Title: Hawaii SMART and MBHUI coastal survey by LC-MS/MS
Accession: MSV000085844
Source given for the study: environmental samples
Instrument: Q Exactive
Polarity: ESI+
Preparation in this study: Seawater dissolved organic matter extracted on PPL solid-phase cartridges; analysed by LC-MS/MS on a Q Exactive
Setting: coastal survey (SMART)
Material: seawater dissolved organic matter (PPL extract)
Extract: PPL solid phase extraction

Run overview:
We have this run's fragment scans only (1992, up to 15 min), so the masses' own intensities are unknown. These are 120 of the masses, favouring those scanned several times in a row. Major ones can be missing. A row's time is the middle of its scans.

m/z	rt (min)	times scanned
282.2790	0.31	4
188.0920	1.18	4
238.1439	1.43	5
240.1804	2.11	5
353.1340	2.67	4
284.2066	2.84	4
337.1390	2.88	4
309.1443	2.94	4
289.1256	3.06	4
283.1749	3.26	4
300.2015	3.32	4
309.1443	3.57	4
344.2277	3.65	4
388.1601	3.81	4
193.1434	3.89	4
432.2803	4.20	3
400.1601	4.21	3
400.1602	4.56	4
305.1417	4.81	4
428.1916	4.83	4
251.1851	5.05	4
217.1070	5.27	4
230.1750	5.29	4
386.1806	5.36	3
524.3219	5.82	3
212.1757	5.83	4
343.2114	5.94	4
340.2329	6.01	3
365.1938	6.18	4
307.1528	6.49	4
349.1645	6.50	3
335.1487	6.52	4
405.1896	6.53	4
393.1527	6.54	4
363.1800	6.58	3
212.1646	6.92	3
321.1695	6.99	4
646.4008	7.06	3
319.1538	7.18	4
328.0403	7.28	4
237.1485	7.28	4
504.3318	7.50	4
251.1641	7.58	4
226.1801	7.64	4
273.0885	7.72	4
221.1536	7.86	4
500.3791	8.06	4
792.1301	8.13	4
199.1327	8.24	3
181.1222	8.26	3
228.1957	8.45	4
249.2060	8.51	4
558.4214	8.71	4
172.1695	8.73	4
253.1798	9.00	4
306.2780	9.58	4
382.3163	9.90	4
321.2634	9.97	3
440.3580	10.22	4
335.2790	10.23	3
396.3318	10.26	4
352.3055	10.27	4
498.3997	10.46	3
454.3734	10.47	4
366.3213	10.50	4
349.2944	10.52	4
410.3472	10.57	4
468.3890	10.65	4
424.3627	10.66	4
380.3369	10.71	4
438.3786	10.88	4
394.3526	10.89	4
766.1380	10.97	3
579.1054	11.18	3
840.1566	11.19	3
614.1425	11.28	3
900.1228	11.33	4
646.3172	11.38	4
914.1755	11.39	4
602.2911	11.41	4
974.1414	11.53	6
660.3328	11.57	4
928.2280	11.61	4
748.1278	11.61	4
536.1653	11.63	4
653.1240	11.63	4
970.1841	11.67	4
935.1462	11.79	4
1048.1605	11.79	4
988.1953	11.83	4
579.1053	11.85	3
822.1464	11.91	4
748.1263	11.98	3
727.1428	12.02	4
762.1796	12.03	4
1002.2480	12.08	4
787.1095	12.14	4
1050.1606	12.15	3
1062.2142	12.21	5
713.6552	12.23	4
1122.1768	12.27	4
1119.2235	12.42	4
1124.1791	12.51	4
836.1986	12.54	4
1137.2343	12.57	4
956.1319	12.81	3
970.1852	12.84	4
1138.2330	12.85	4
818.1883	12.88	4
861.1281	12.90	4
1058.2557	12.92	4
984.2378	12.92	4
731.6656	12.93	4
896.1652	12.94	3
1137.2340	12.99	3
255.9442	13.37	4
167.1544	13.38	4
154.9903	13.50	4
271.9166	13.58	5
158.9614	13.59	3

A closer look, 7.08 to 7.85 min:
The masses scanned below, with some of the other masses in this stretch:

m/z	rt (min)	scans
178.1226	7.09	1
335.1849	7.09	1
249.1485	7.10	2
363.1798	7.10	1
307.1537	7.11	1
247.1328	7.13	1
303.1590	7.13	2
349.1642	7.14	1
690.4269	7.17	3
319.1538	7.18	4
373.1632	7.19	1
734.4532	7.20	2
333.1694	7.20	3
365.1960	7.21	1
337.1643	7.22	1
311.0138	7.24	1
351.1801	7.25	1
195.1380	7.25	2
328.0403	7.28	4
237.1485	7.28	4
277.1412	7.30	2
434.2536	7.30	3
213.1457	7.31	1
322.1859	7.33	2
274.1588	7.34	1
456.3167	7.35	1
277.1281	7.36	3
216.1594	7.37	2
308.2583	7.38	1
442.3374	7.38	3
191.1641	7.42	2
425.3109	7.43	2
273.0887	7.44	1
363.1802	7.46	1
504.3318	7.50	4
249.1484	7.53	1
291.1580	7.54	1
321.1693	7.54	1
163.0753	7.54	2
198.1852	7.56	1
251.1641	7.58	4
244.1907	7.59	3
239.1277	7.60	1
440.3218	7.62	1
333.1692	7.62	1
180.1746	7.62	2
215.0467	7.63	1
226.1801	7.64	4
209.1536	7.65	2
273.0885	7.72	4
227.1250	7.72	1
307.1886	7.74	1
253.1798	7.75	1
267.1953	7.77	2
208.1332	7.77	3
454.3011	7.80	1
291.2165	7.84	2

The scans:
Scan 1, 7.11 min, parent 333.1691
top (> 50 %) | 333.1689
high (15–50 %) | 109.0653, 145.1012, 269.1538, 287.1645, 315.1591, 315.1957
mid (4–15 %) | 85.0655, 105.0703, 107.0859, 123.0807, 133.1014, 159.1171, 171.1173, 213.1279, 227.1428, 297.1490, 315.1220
Composition C19H25O5+; not identified further. Confidence 1.00.
Assigned peaks:
  85.0655 C5H9O+
  105.0703 C8H9+
  107.0859 C8H11+
  109.0653 C7H9O+
  123.0807 C8H11O+
  133.1014 C10H13+
  145.1012 C11H13+
  159.1171 C12H15+
  171.1173 C13H15+
  213.1279 C15H17O+
  227.1428 C16H19O+
  269.1538 C18H21O2+ (loss of CH2O2 + H2O)
  287.1645 C18H23O3+ (loss of CH2O2)
  297.1490 C19H21O3+ (loss of 2 H2O)
  315.1591 C19H23O4+ (loss of H2O)
  333.1689 C19H25O5+ precursor

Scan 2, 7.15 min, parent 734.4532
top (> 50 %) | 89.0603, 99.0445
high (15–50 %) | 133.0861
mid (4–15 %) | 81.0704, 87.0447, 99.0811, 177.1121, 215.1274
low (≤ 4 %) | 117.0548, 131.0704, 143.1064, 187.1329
C33H68NO16+; most likely C33H64O16 as [M+NH4]+. No structure assigned. Confidence 0.96.
Assigned peaks:
  81.0704 C6H9+
  87.0447 C4H7O2+
  89.0603 C4H9O2+
  99.0445 C5H7O2+
  99.0811 C6H11O+
  133.0861 C6H13O3+
  177.1121 C8H17O4+
  215.1274 C11H19O4+

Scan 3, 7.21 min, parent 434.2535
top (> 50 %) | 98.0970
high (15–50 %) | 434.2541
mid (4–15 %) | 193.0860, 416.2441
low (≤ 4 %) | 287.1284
C24H36NO6+; most likely C24H35NO6 as [M+H]+. No structure assigned. Confidence 0.92.
Assigned peaks:
  98.0970 C6H12N+
  193.0860 C11H13O3+
  416.2441 C24H34NO5+ (loss of H2O)
  434.2541 C24H36NO6+ precursor

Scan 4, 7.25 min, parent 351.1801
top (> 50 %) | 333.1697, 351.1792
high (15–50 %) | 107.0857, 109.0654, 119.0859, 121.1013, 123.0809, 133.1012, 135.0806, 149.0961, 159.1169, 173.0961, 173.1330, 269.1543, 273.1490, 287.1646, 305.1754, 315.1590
C19H27O6+; most likely C19H26O6 as [M+H]+. No structure assigned. Confidence 0.89.
Assigned peaks:
  107.0857 C8H11+
  109.0654 C7H9O+
  119.0859 C9H11+
  121.1013 C9H13+
  123.0809 C8H11O+
  133.1012 C10H13+
  135.0806 C9H11O+
  149.0961 C10H13O+
  159.1169 C12H15+
  173.0961 C12H13O+
  173.1330 C13H17+
  269.1543 C18H21O2+
  273.1490 C17H21O3+ (loss of C2H6O3)
  287.1646 C18H23O3+ (loss of CH2O2 + H2O)
  305.1754 C18H25O4+ (loss of CH2O2)
  315.1590 C19H23O4+ (loss of 2 H2O)
  333.1697 C19H25O5+ (loss of H2O)
  351.1792 C19H27O6+ precursor

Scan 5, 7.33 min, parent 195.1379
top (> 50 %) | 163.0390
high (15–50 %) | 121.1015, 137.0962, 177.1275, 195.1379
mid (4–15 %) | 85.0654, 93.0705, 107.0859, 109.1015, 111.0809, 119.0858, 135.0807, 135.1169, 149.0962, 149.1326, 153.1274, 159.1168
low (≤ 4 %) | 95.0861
Composition C12H19O2+; not identified further. Possibly formed in the source. Confidence 0.99.
Assigned peaks:
  85.0654 C5H9O+
  93.0705 C7H9+
  107.0859 C8H11+ (loss of C4H8O2)
  109.1015 C8H13+ (loss of C4H6O2)
  111.0809 C7H11O+ (loss of C5H8O)
  119.0858 C9H11+ (loss of C3H8O2)
  121.1015 C9H13+ (loss of C3H6O2)
  135.0807 C9H11O+ (loss of C3H8O)
  135.1169 C10H15+ (loss of C2H4O2)
  137.0962 C9H13O+ (loss of C3H6O)
  149.0962 C10H13O+ (loss of C2H6O)
  149.1326 C11H17+ (loss of CH2O2)
  153.1274 C10H17O+ (loss of C2H2O)
  159.1168 C12H15+ (loss of 2 H2O)
  177.1275 C12H17O+ (loss of H2O)
  195.1379 C12H19O2+ precursor

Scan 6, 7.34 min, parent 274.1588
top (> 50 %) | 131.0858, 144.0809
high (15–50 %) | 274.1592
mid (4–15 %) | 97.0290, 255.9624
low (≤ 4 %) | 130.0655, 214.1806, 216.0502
C20H20N+; most likely C20H19N as [M+H]+. No structure assigned. Confidence 0.94.
Assigned peaks:
  131.0858 C10H11+
  144.0809 C10H10N+
  274.1592 C20H20N+ precursor

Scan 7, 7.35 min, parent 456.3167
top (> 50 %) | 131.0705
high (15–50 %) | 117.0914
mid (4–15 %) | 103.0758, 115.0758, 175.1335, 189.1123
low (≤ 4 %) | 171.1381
C21H46NO9+; most likely C21H42O9 as [M+NH4]+. No structure assigned. Confidence 0.96. Likely class: Organooxygen compounds.
Possible structures for C21H42O9 [M+NH4]+ (probability):
  CC(O)COC(C)COC(C)COC(C)COC(C)COC(C)COC(C)C(=O)O (in silico) (0.19)
  CC(O)COC(C)COC(C)COC(C)COC(C)COC(C)COCCC(=O)O (0.08)
  none of these (0.73)
Assigned peaks:
  103.0758 C5H11O2+
  115.0758 C6H11O2+
  117.0914 C6H13O2+
  131.0705 C6H11O3+
  175.1335 C9H19O3+
  189.1123 C9H17O4+

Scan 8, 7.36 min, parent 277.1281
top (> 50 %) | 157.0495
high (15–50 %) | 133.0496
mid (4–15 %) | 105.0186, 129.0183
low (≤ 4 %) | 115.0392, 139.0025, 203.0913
C12H20O7, seen as [M+H]+. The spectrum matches Triethyl citrate, CCOC(=O)CC(O)(CC(=O)OCC)C(=O)OCC (MSI level 2).
Assigned peaks:
  105.0186 C3H5O4+
  115.0392 C5H7O3+
  129.0183 C5H5O4+
  133.0496 C5H9O4+
  157.0495 C7H9O4+
  203.0913 C9H15O5+ (loss of C3H6O2)

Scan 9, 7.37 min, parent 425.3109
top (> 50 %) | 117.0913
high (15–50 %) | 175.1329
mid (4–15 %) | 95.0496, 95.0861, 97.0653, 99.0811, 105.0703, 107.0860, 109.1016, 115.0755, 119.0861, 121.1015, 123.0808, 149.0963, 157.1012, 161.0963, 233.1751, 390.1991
Likely PPG (7), CC(O)COC(C)COC(C)COC(C)COC(C)COC(C)COC(C)CO or a close isomer (C21H44O8, [M+H]+). Confidence 0.80. Likely class: Organooxygen compounds.
Possible structures for C21H44O8 [M+H]+ (probability):
  PPG (7), CC(O)COC(C)COC(C)COC(C)COC(C)COC(C)COC(C)CO (0.29)
  CC(O)COCC(C)OCC(C)OCC(C)OCC(C)OCC(C)OCC(C)O (0.05)
  OCCCOCCCOCCCOCCCOCCCOCCCOCCCO (0.04)
  none of these (0.62)
Assigned peaks:
  95.0496 C6H7O+
  95.0861 C7H11+
  97.0653 C6H9O+
  99.0811 C6H11O+
  105.0703 C8H9+
  107.0860 C8H11+
  109.1016 C8H13+
  115.0755 C6H11O2+
  117.0913 C6H13O2+
  119.0861 C9H11+
  121.1015 C9H13+
  123.0808 C8H11O+
  149.0963 C10H13O+
  157.1012 C12H13+
  161.0963 C11H13O+
  175.1329 C9H19O3+
  233.1751 C12H25O4+

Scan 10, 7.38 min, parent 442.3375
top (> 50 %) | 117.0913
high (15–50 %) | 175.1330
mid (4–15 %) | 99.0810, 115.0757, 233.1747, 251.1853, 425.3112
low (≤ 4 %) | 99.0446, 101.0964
Elutes with scan 9, and the two masses fit one molecule, C21H44O8, as [M+H]+ there and [M+NH4]+ here. Likely PPG (7), CC(O)COC(C)COC(C)COC(C)COC(C)COC(C)COC(C)CO (C21H44O8, [M+NH4]+). Confidence 0.76. Likely class: Organooxygen compounds.
Possible structures for C21H44O8 [M+NH4]+ (probability):
  PPG (7), CC(O)COC(C)COC(C)COC(C)COC(C)COC(C)COC(C)CO (0.76)
  CC(O)COCC(C)OCC(C)OCC(C)OCC(C)OCC(C)OCC(C)O (0.04)
  none of these (0.20)
Assigned peaks:
  99.0810 C6H11O+
  115.0757 C6H11O2+
  117.0913 C6H13O2+
  175.1330 C9H19O3+
  233.1747 C12H25O4+
  251.1853 C12H27O5+
  425.3112 C21H45O8+ (loss of NH3)

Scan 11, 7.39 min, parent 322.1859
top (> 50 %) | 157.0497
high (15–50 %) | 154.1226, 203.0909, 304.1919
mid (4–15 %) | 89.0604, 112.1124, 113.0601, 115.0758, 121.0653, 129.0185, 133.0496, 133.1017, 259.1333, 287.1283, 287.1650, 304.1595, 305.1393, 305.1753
Tentative composition C14H28NO7+. Confidence 0.62.
Assigned peaks:
  89.0604 C4H9O2+
  113.0601 C6H9O2+
  115.0758 C6H11O2+
  121.0653 C8H9O+
  129.0185 C5H5O4+
  133.0496 C5H9O4+
  133.1017 C10H13+
  154.1226 C9H16NO+
  157.0497 C7H9O4+

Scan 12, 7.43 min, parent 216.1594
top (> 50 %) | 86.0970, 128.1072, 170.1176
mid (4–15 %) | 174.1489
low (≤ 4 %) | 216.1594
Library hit: Ethyl 3-(N-butylacetamido)propionate; C11H21NO3; [M+H]+; C(=O)(CCN(CCCC)C(C)=O)OCC. Belongs to Organic acids and derivatives > Carboxylic acids and derivatives.
Assigned peaks:
  86.0970 C5H12N+
  128.1072 C7H14NO+ from *CN(CCCC)C(C)=O
  170.1176 C9H16NO2+ (loss of C2H6O)
  174.1489 C9H20NO2+ (loss of C2H2O)
  216.1594 C11H22NO3+ precursor

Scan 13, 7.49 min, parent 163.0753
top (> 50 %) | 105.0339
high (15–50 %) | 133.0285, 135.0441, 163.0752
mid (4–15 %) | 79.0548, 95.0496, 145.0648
Composition C10H11O2+; not identified further. Confidence 1.00.
Assigned peaks:
  79.0548 C6H7+ (loss of C4H4O2)
  95.0496 C6H7O+ (loss of C4H4O)
  105.0339 C7H5O+ (loss of C3H6O)
  133.0285 C8H5O2+ (loss of C2H6)
  135.0441 C8H7O2+ (loss of C2H4)
  145.0648 C10H9O+ (loss of H2O)
  163.0752 C10H11O2+ precursor

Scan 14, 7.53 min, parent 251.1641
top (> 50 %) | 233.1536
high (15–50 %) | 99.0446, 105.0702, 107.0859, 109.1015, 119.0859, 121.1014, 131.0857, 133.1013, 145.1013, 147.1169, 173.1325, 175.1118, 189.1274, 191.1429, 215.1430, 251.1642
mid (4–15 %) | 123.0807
C15H23O3+; most likely C15H22O3 as [M+H]+. No structure assigned. Confidence 0.87.
Assigned peaks:
  99.0446 C5H7O2+
  105.0702 C8H9+
  107.0859 C8H11+
  109.1015 C8H13+
  119.0859 C9H11+
  121.1014 C9H13+
  123.0807 C8H11O+
  131.0857 C10H11+
  133.1013 C10H13+
  145.1013 C11H13+
  147.1169 C11H15+
  173.1325 C13H17+ (loss of C2H6O3)
  175.1118 C12H15O+ (loss of C3H8O2)
  189.1274 C13H17O+ (loss of C2H6O2)
  191.1429 C13H19O+ (loss of C2H4O2)
  215.1430 C15H19O+ (loss of 2 H2O)
  233.1536 C15H21O2+ (loss of H2O)
  251.1642 C15H23O3+ precursor

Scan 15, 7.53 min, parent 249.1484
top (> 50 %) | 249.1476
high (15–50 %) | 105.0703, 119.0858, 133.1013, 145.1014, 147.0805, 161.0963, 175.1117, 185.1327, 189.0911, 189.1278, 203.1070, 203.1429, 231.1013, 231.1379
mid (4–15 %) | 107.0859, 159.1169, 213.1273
Level 3: C15H20O3 | [M+H]+ | parthenolide or isomer | C=C1C(=O)OC2C1CCC(C)=CCCC1(C)OC21 Alternative with the same formula: Terrecyclic Acid (C=C1C(=O)CC2C3CCC(C(=O)O)C12CC3(C)C).
Assigned peaks:
  105.0703 C8H9+
  107.0859 C8H11+
  119.0858 C9H11+
  133.1013 C10H13+
  145.1014 C11H13+
  147.0805 C10H11O+
  159.1169 C12H15+ (loss of C3H6O3)
  161.0963 C11H13O+ (loss of C4H8O2)
  175.1117 C12H15O+ (loss of C3H6O2)
  185.1327 C14H17+ (loss of CH2O2 + H2O)
  189.0911 C12H13O2+ (loss of C3H8O)
  189.1278 C13H17O+ (loss of C2H4O2)
  203.1070 C13H15O2+ (loss of C2H6O)
  203.1429 C14H19O+ (loss of CH2O2)
  213.1273 C15H17O+ (loss of 2 H2O)
  231.1379 C15H19O2+ (loss of H2O)
  249.1476 C15H21O3+ precursor

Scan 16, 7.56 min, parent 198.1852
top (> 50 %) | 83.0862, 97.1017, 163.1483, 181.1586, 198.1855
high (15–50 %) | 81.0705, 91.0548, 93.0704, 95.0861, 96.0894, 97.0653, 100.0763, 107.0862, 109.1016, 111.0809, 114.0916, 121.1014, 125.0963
Composition C12H24NO+; not identified further. Confidence 1.00.
Assigned peaks:
  81.0705 C6H9+
  83.0862 C6H11+
  91.0548 C7H7+
  93.0704 C7H9+
  95.0861 C7H11+
  97.0653 C6H9O+
  97.1017 C7H13+
  100.0763 C5H10NO+ (loss of C7H14)
  107.0862 C8H11+
  109.1016 C8H13+ (loss of C4H11NO)
  111.0809 C7H11O+ (loss of C5H13N)
  114.0916 C6H12NO+ (loss of C6H12)
  121.1014 C9H13+
  125.0963 C8H13O+ (loss of C4H11N)
  163.1483 C12H19+ (loss of H2O + NH3)
  181.1586 C12H21O+ (loss of NH3)
  198.1855 C12H24NO+ precursor

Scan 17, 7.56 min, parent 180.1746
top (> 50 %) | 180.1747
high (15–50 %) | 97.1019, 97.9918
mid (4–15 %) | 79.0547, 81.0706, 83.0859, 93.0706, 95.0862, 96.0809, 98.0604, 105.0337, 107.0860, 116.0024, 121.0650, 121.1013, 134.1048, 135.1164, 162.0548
Composition C12H22N+; not identified further. Possibly formed in the source.

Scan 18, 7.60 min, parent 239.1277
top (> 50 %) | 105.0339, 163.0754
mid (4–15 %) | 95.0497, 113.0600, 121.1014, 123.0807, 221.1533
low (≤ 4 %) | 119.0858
C13H19O4+; most likely C13H18O4 as [M+H]+. No structure assigned. Confidence 0.97. Likely class: Benzene and substituted derivatives.
Assigned peaks:
  95.0497 C6H7O+
  105.0339 C7H5O+
  113.0600 C6H9O2+
  121.1014 C9H13+
  123.0807 C8H11O+
  163.0754 C10H11O2+ (loss of C3H8O2)

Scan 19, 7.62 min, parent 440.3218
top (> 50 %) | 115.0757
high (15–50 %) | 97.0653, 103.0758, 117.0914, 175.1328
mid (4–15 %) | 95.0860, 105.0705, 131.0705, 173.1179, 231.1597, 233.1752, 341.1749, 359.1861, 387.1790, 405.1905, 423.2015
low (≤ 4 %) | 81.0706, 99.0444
C21H46NO8+; most likely C21H42O8 as [M+NH4]+. No structure assigned. Confidence 0.96.
Assigned peaks:
  95.0860 C7H11+
  97.0653 C6H9O+
  103.0758 C5H11O2+
  105.0705 C8H9+
  115.0757 C6H11O2+
  117.0914 C6H13O2+
  131.0705 C6H11O3+
  173.1179 C9H17O3+
  175.1328 C9H19O3+
  231.1597 C12H23O4+
  233.1752 C12H25O4+

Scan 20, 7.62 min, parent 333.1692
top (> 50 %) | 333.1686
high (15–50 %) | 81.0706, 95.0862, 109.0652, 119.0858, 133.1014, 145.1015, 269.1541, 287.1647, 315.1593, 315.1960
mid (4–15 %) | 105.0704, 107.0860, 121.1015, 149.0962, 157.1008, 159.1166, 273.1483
Composition C19H25O5+; not identified further. Confidence 1.00.
Assigned peaks:
  81.0706 C6H9+
  95.0862 C7H11+
  105.0704 C8H9+
  107.0860 C8H11+
  109.0652 C7H9O+
  119.0858 C9H11+
  121.1015 C9H13+
  133.1014 C10H13+
  145.1015 C11H13+
  149.0962 C10H13O+
  157.1008 C12H13+
  159.1166 C12H15+
  269.1541 C18H21O2+ (loss of CH2O2 + H2O)
  273.1483 C17H21O3+ (loss of C2H4O2)
  287.1647 C18H23O3+ (loss of CH2O2)
  315.1593 C19H23O4+ (loss of H2O)
  333.1686 C19H25O5+ precursor

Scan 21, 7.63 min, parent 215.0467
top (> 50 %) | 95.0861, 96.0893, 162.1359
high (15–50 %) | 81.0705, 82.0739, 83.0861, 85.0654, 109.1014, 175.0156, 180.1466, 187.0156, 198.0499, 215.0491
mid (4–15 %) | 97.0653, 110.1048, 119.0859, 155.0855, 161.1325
Tentative composition C9H12O4P+. The call may need more than this one scan. Confidence 0.81.
Assigned peaks:
  81.0705 C6H9+
  83.0861 C6H11+
  85.0654 C5H9O+
  95.0861 C7H11+
  97.0653 C6H9O+
  119.0859 C9H11+ (loss of HO4P)
  175.0156 C6H8O4P+ (loss of C3H4)
  187.0156 C7H8O4P+ (loss of C2H4)
  215.0491 C9H12O4P+ precursor

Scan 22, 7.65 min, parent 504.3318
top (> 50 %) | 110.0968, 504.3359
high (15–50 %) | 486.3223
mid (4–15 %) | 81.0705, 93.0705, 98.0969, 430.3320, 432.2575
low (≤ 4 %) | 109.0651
Composition C29H46NO6+; not identified further. Confidence 1.00.
Assigned peaks:
  81.0705 C6H9+
  93.0705 C7H9+
  98.0969 C6H12N+
  110.0968 C7H12N+
  430.3320 C27H44NO3+ (loss of C2H2O3)
  486.3223 C29H44NO5+ (loss of H2O)
  504.3359 C29H46NO6+ precursor

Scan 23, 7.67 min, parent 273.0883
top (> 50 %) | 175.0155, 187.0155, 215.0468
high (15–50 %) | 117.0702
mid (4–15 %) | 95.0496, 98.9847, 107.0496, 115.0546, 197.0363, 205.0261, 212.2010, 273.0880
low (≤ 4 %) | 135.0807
Tentative composition C12H18O5P+. Confidence 0.78.
Assigned peaks:
  95.0496 C6H7O+
  98.9847 H4O4P+
  107.0496 C7H7O+
  115.0546 C9H7+
  117.0702 C9H9+
  175.0155 C6H8O4P+ (loss of C6H10O)
  187.0155 C7H8O4P+ (loss of C5H10O)
  197.0363 C9H10O3P+ (loss of C3H8O2)
  205.0261 C7H10O5P+ (loss of C5H8)
  215.0468 C9H12O4P+ (loss of C3H6O)
  273.0880 C12H18O5P+ precursor

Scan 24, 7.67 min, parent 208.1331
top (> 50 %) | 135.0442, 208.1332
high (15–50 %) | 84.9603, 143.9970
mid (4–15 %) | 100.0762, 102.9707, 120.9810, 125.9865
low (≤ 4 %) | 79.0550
Composition C12H18NO2+; not identified further. Confidence 1.00.
Assigned peaks:
  100.0762 C5H10NO+
  135.0442 C8H7O2+ (loss of C4H11N)
  208.1332 C12H18NO2+ precursor

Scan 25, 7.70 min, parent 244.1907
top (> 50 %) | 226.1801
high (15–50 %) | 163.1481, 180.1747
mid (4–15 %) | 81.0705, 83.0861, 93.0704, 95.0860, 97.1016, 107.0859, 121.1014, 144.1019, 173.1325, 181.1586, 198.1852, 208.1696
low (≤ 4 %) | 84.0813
C13H26NO3+; most likely C13H25NO3 as [M+H]+. No structure assigned. Confidence 0.98.
Possible structures for C13H25NO3 [M+H]+ (probability):
  13-amino-13-oxotridecanoic acid, NC(=O)CCCCCCCCCCCC(=O)O (in silico) (0.21)
  none of these (0.79)
Assigned peaks:
  81.0705 C6H9+
  83.0861 C6H11+
  93.0704 C7H9+
  95.0860 C7H11+
  97.1016 C7H13+
  107.0859 C8H11+
  121.1014 C9H13+
  144.1019 C7H14NO2+
  163.1481 C12H19+
  173.1325 C13H17+
  180.1747 C12H22N+ (loss of CH2O2 + H2O)
  181.1586 C12H21O+ (loss of CH5NO2)
  198.1852 C12H24NO+ (loss of CH2O2)
  208.1696 C13H22NO+ (loss of 2 H2O)
  226.1801 C13H24NO2+ (loss of H2O)

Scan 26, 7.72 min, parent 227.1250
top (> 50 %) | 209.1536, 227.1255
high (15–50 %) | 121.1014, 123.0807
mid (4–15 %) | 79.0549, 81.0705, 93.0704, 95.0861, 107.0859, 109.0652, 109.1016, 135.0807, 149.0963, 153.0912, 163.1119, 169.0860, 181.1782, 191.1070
Tentative composition C10H20NaO4+. The call may need more than this one scan.

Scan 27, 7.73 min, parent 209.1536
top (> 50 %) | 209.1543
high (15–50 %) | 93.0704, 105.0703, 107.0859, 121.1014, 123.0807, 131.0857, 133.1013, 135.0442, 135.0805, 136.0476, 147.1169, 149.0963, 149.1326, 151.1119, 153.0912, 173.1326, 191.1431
Composition C13H21O2+; not identified further. Confidence 1.00.
Assigned peaks:
  93.0704 C7H9+
  105.0703 C8H9+
  107.0859 C8H11+
  121.1014 C9H13+ (loss of C4H8O2)
  123.0807 C8H11O+ (loss of C5H10O)
  131.0857 C10H11+
  133.1013 C10H13+ (loss of C3H8O2)
  135.0805 C9H11O+ (loss of C4H10O)
  147.1169 C11H15+ (loss of C2H6O2)
  149.0963 C10H13O+ (loss of C3H8O)
  149.1326 C11H17+ (loss of C2H4O2)
  151.1119 C10H15O+ (loss of C3H6O)
  153.0912 C9H13O2+ (loss of C4H8)
  173.1326 C13H17+ (loss of 2 H2O)
  191.1431 C13H19O+ (loss of H2O)
  209.1543 C13H21O2+ precursor

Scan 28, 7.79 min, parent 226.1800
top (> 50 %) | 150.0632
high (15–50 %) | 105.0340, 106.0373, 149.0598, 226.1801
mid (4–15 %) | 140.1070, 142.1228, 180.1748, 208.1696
Comes out with scan 25, and the two masses fit one molecule, C13H25NO3, as [M+H]+ there and [M+H-H2O]+ here. The ion is then C13H24NO2+.

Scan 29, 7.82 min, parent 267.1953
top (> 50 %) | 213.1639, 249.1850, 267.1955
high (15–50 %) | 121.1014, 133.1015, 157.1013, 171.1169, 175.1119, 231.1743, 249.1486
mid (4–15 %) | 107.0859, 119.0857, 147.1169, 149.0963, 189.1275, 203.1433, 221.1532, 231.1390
C16H27O3+; most likely C16H26O3 as [M+H]+. No structure assigned. Confidence 0.94.
Assigned peaks:
  107.0859 C8H11+
  119.0857 C9H11+
  121.1014 C9H13+
  133.1015 C10H13+
  147.1169 C11H15+
  149.0963 C10H13O+
  171.1169 C13H15+
  189.1275 C13H17O+
  203.1433 C14H19O+
  213.1639 C16H21+ (loss of 3 H2O)
  231.1743 C16H23O+ (loss of 2 H2O)
  249.1850 C16H25O2+ (loss of H2O)
  267.1955 C16H27O3+ precursor

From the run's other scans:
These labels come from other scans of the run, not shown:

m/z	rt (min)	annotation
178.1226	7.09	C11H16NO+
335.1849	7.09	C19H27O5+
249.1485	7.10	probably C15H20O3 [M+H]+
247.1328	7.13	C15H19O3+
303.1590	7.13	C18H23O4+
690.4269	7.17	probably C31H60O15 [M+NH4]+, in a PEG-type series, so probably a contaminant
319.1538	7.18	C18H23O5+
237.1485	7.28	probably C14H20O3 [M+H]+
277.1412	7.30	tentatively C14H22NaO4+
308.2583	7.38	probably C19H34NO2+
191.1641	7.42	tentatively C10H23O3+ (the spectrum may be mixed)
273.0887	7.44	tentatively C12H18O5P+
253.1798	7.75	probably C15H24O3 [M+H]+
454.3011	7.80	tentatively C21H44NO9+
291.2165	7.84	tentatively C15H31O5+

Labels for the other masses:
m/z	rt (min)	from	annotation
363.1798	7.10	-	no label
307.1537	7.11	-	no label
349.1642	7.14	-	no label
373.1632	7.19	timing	probably [M+Na]+ of the molecule that gives 351.1801 (C19H26O6)
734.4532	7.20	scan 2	probably C33H64O16 [M+NH4]+, in a PEG-type series, so probably a contaminant
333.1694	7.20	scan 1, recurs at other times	C19H25O5+ (perhaps background, or a peak's tail)
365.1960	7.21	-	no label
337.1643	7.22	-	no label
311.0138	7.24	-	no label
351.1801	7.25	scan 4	probably C19H26O6 [M+H]+
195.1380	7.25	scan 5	C12H19O2+
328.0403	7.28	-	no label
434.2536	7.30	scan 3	probably C24H35NO6 [M+H]+
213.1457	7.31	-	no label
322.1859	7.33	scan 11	tentatively C14H28NO7+
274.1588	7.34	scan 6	probably C20H19N [M+H]+
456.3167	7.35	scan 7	probably C21H42O9 [M+NH4]+
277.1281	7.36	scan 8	putatively Triethyl citrate, C12H20O7 [M+H]+, usually a lab contaminant
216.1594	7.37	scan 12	putatively Ethyl 3-(N-butylacetamido)propionate, C11H21NO3 [M+H]+
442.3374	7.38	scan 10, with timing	probably [M+NH4]+ of the molecule that gives 425.3109 (likely PPG (7) or an isomer), usually a lab contaminant
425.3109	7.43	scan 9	likely PPG (7) or an isomer, C21H44O8 [M+H]+, usually a lab contaminant
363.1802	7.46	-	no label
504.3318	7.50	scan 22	C29H46NO6+
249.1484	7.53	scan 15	tentatively parthenolide or an isomer, C15H20O3 [M+H]+
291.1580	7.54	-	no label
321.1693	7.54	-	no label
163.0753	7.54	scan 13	C10H11O2+
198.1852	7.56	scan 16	C12H24NO+
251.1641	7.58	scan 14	probably C15H22O3 [M+H]+
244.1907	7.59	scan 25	probably C13H25NO3 [M+H]+
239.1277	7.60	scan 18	probably C13H18O4 [M+H]+
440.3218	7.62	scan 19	probably C21H42O8 [M+NH4]+
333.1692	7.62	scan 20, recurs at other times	C19H25O5+ (perhaps background, or a peak's tail)
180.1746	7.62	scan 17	probably C12H22N+
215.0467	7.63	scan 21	tentatively C9H12O4P+
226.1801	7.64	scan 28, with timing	probably [M+H-H2O]+ of the molecule that gives 244.1907 (C13H25NO3)
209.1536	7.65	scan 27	C13H21O2+
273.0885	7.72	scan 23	tentatively C12H18O5P+
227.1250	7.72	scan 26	tentatively C10H20NaO4+
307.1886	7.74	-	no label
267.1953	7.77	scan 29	probably C16H26O3 [M+H]+
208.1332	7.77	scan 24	C12H18NO2+

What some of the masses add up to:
- At 7.25 min, 2 masses probably come from one molecule, C19H26O6: 351.1801 [M+H]+ and 373.1632 [M+Na]+.
- At 7.43 min, 2 masses probably come from one molecule, likely PPG (7) or an isomer (C21H44O8), usually a lab contaminant: 425.3109 [M+H]+ and 442.3374 [M+NH4]+.
- At 7.59 min, 2 masses probably come from one molecule, C13H25NO3: 244.1907 [M+H]+ and 226.1801 [M+H-H2O]+.